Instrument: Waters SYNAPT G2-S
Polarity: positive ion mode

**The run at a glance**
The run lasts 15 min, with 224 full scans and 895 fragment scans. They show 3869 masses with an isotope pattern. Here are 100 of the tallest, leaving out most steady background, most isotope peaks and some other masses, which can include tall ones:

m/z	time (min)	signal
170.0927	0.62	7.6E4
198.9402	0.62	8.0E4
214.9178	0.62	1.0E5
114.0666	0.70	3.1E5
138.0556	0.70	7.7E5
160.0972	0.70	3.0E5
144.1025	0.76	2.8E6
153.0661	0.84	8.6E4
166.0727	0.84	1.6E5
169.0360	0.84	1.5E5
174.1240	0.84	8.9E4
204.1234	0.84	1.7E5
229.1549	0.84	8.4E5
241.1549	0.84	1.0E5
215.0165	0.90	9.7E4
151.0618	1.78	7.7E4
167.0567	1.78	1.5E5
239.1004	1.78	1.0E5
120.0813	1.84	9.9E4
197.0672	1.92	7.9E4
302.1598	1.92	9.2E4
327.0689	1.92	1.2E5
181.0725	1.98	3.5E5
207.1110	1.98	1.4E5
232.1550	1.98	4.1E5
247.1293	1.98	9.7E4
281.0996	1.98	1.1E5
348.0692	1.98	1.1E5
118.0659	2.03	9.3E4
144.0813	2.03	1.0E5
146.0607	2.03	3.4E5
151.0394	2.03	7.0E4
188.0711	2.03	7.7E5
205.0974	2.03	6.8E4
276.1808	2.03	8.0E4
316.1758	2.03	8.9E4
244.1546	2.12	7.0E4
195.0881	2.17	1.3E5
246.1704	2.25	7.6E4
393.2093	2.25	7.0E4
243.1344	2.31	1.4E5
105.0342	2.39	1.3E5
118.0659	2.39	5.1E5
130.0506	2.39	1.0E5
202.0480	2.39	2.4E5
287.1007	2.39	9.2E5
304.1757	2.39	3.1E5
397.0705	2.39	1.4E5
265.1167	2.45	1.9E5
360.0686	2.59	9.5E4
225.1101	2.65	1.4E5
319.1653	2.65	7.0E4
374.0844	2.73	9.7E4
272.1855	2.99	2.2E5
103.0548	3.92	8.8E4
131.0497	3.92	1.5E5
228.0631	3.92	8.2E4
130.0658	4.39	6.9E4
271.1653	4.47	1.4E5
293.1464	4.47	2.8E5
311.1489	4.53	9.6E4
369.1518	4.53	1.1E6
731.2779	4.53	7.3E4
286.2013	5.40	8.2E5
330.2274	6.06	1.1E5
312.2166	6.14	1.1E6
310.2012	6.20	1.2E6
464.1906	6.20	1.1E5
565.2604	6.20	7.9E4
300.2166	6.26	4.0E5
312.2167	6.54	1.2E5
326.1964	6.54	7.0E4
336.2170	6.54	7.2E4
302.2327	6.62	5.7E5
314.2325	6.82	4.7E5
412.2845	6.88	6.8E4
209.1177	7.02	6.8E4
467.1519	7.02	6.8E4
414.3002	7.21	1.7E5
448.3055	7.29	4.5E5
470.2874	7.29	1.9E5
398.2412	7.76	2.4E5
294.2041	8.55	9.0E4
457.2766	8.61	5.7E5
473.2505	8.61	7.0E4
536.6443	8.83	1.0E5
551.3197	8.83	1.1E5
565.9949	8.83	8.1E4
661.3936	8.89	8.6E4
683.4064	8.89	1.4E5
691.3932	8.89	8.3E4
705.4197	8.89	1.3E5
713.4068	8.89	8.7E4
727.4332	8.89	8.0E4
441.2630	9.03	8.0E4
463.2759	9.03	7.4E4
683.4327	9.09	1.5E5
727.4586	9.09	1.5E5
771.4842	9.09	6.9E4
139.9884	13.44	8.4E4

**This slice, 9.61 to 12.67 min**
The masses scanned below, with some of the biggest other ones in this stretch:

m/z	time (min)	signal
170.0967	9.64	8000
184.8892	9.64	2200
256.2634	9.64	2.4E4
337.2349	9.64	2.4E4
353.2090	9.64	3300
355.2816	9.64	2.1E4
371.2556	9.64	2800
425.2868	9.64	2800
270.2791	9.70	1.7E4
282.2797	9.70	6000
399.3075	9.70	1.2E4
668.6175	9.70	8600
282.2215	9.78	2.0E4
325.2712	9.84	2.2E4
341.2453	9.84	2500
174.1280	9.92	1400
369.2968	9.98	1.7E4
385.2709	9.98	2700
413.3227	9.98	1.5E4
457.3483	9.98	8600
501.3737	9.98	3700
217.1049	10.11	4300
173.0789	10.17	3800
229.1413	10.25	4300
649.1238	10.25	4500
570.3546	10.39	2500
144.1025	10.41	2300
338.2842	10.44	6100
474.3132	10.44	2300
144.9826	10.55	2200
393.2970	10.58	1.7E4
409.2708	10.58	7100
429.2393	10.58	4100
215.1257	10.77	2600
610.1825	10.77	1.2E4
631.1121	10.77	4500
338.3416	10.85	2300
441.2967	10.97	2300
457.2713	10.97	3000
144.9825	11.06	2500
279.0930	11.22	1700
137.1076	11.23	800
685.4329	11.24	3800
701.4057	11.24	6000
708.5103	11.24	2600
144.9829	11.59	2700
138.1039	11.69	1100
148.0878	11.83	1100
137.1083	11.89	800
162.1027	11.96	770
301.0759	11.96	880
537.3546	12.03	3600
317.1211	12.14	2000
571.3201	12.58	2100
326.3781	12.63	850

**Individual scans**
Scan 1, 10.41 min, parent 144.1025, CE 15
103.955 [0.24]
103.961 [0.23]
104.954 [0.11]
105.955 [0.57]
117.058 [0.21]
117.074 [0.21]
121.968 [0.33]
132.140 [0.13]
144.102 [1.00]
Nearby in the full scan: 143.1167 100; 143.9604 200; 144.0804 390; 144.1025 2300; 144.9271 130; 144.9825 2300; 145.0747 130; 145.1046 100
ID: Composition C7H14NO2+; not identified further. A better scan would help confirm this. Some main peaks are unassigned, so the spectrum may be mixed.

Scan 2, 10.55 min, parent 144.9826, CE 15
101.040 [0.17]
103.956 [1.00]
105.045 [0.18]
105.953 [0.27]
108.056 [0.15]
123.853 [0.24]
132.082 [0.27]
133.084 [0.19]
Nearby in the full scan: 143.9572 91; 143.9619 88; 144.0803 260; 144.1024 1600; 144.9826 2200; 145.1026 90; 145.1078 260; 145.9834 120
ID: Ion formula probably C5H2N2NaS+. A better scan would help confirm this. Some main peaks are unassigned, so the spectrum may be mixed.

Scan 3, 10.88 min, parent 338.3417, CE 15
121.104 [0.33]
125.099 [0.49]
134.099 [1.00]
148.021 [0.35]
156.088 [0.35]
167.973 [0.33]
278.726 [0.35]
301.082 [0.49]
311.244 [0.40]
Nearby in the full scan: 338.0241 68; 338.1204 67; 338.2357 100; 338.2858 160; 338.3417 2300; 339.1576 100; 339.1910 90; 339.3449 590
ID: Ion formula probably C22H44NO+. A better scan would help confirm this. Some main peaks are unassigned, so the spectrum may be mixed.

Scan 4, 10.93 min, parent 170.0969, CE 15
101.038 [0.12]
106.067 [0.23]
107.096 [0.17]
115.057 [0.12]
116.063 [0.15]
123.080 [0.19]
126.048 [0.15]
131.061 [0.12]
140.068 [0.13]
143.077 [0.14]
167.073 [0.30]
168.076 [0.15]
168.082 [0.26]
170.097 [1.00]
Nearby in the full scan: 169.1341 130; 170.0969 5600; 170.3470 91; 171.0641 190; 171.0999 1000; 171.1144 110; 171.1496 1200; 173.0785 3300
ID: Ion formula probably C12H12N+.

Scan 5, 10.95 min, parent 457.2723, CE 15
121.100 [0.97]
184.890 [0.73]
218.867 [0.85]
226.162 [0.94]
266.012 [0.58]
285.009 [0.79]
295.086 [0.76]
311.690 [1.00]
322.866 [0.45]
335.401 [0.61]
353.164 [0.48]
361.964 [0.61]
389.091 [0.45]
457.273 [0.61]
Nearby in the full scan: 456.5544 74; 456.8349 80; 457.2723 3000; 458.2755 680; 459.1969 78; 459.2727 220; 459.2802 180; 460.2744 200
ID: Ion formula probably C26H42KO4+. This ion alone may not settle the call. Some main peaks are unassigned, so the spectrum may be mixed.

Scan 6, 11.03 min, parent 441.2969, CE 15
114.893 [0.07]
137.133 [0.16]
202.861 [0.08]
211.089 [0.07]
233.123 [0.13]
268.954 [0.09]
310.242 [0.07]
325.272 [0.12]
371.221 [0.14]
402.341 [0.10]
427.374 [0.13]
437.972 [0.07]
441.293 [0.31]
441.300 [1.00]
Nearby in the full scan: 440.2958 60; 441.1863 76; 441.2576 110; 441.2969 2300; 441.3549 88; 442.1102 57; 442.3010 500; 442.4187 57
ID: Ion formula probably C26H42NaO4+. This ion alone may not settle the call.

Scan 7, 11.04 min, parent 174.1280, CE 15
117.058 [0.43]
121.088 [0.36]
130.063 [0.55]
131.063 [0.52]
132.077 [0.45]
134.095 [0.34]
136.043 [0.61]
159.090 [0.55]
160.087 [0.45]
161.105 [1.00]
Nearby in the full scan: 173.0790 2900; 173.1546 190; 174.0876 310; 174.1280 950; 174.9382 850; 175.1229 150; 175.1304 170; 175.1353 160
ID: Ion formula probably C12H16N+. Some main peaks are unassigned, so the spectrum may be mixed. The spectrum may be mixed.

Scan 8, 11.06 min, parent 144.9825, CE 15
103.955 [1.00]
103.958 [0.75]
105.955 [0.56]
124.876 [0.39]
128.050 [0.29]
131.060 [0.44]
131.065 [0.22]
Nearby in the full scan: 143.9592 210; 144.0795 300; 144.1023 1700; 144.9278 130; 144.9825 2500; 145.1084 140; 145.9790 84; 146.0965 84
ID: Ion formula probably C5H2N2NaS+. A better scan would help confirm this. Some main peaks are unassigned, so the spectrum may be mixed.

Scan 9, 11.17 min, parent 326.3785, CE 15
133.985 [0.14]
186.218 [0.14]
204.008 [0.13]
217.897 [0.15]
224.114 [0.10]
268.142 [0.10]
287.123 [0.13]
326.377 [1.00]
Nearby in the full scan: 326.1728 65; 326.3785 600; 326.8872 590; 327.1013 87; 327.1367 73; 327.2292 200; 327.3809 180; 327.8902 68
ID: Ion formula probably C22H48N+. The spectrum may be mixed.

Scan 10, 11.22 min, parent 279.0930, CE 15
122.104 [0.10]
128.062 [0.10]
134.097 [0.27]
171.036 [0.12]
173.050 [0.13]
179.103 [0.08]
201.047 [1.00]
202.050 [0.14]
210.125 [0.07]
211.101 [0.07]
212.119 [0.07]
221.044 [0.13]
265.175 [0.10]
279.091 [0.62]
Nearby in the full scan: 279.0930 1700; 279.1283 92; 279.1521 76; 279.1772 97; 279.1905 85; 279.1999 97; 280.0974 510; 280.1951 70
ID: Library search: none. Formula: undetermined. Neutral losses: C6H6 to 201.047. Small ions: 134.097 C9H12N+.

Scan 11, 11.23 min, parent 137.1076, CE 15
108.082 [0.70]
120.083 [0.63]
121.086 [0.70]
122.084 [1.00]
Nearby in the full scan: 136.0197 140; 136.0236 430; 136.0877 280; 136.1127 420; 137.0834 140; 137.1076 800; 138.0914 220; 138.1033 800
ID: Likely formula C8H12N2 ([M+H]+, ion C8H13N2+). Estimated probability 0.86. The spectrum may be mixed.
Possible structures for C8H12N2 [M+H]+ (probability): 2,5-dimethyl-p-phenylenediamine, Cc1cc(N)c(C)cc1N (0.09); Cc1cc(N)c(N)cc1C (0.07); 2-ethylazepin-1-amine, CCC1=CC=CC=CN1N (0.06); none of these (0.78)
Peak assignments: 108.082 C7H10N+ (CH3N lost)

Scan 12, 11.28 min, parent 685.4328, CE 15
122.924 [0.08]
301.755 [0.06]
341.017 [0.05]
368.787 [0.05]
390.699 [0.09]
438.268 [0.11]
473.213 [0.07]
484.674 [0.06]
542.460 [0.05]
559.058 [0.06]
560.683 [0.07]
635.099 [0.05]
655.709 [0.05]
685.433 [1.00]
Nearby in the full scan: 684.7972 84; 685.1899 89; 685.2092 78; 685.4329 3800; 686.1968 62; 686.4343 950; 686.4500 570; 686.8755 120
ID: Ion formula probably C42H63NaO4P+. This ion alone may not settle the call.

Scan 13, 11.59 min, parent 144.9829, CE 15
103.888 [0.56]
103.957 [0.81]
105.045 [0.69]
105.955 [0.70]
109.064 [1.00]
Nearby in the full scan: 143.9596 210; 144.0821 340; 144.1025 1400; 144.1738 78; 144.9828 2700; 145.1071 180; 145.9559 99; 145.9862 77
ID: Ion formula probably C5H2N2NaS+. A better scan would help confirm this. Some main peaks are unassigned, so the spectrum may be mixed.

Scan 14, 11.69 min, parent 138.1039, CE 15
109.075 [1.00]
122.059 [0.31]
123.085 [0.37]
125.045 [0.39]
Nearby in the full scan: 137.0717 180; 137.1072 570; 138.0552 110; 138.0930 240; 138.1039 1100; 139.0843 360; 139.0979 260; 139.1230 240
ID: Ion formula probably C7H12N3+. A better scan would help confirm this. Some main peaks are unassigned, so the spectrum may be mixed. The spectrum may be mixed.

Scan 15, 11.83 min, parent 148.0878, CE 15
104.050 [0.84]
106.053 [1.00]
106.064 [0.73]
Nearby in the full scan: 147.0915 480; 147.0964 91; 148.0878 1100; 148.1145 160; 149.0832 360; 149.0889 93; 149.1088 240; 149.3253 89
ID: Ion formula probably C8H10N3+. A better scan would help confirm this. Estimated probability 0.72. The spectrum may be mixed.
Peak assignments: 106.064 C7H8N+ (CH2N2 lost); 104.050 C7H6N+ (CH4N2 lost)

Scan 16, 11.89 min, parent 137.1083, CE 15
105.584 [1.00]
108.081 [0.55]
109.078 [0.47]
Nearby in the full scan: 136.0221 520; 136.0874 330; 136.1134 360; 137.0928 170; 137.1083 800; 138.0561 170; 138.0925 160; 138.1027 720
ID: Composition C8H13N2+; not identified further. A better scan would help confirm this. Some main peaks are unassigned, so the spectrum may be mixed. The spectrum may be mixed.

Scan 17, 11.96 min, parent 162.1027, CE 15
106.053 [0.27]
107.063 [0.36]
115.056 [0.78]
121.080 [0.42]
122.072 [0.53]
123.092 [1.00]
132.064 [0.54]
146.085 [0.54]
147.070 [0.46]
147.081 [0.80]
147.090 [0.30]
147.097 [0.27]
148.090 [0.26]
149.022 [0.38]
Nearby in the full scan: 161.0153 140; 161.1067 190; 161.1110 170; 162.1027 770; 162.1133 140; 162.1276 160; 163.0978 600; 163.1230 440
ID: Ion formula probably C9H12N3+. A better scan would help confirm this. Some main peaks are unassigned, so the spectrum may be mixed. The spectrum may be mixed.

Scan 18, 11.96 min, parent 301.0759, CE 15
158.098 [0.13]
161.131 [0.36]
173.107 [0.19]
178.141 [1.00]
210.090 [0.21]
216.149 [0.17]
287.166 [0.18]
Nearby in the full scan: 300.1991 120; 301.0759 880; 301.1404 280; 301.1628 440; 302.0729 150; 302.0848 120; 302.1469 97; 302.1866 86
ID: Ion formula probably C18H15NaOP+. This ion alone may not settle the call. Some main peaks are unassigned, so the spectrum may be mixed. The spectrum may be mixed.

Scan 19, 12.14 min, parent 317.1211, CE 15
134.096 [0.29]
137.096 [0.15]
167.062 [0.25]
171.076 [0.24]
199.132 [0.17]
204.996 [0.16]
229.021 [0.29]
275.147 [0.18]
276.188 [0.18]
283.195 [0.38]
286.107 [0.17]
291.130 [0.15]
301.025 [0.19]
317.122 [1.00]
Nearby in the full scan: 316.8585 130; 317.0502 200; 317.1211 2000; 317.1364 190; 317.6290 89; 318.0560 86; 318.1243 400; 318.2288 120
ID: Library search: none. Formula: undetermined. Small ions: 134.096 C9H12N+.

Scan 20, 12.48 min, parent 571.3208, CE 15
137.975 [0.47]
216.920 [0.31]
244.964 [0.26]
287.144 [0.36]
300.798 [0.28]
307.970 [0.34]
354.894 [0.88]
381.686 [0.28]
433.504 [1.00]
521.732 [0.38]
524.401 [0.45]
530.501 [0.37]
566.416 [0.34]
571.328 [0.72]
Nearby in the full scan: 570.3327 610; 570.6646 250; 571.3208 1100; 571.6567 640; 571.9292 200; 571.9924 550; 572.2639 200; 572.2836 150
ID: Reads as multiply charged ion. This ion alone may not settle the call. Estimated probability 0.90. The spectrum may be mixed.

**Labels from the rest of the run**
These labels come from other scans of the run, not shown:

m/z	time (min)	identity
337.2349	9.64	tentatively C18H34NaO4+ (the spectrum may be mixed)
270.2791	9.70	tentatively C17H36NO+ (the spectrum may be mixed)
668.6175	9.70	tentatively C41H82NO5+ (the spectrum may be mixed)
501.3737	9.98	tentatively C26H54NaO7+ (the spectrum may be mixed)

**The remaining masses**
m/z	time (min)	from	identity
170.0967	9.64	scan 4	tentatively C12H12N+
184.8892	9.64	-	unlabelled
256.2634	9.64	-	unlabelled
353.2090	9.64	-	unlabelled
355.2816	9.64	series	likely a PEG-type polymer or detergent, in a series 44.026 Da apart in neutral mass
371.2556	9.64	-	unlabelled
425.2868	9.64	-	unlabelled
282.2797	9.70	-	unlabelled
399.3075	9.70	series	likely a PEG-type polymer or detergent, in a series 44.026 Da apart in neutral mass
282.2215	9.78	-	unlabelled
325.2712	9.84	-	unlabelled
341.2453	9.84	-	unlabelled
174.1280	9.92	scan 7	tentatively C12H16N+ (the spectrum may be mixed)
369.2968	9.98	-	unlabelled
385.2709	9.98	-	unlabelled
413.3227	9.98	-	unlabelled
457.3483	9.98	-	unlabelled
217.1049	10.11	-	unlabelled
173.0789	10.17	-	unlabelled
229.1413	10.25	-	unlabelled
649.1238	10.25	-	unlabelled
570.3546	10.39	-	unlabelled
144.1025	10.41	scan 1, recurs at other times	probably C7H14NO2+ (the spectrum may be mixed) (perhaps background, or a peak's tail)
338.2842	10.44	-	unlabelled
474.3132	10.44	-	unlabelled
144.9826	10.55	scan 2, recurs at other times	tentatively C5H2N2NaS+ (the spectrum may be mixed) (perhaps background, or a peak's tail)
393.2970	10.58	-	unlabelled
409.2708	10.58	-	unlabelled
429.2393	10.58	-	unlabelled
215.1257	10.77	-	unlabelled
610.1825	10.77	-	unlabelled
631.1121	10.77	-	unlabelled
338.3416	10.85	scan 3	tentatively C22H44NO+ (the spectrum may be mixed)
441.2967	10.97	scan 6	tentatively C26H42NaO4+
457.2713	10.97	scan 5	tentatively C26H42KO4+ (the spectrum may be mixed)
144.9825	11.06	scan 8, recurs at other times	tentatively C5H2N2NaS+ (the spectrum may be mixed) (perhaps background, or a peak's tail)
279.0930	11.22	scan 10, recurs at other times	unlabelled (perhaps background, or a peak's tail)
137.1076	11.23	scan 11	probably C8H12N2 [M+H]+ (the spectrum may be mixed)
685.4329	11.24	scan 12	tentatively C42H63NaO4P+
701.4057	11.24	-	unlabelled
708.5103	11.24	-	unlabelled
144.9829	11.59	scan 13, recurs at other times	tentatively C5H2N2NaS+ (the spectrum may be mixed) (perhaps background, or a peak's tail)
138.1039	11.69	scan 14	tentatively C7H12N3+ (the spectrum may be mixed)
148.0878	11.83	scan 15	tentatively C8H10N3+ (the spectrum may be mixed)
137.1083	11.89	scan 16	probably C8H13N2+ (the spectrum may be mixed)
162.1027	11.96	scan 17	tentatively C9H12N3+ (the spectrum may be mixed)
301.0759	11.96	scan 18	tentatively C18H15NaOP+ (the spectrum may be mixed)
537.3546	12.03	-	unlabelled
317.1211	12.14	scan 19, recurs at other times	unlabelled (perhaps background, or a peak's tail)
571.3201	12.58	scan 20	probably a multiply charged ion
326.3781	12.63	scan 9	tentatively C22H48N+ (the spectrum may be mixed)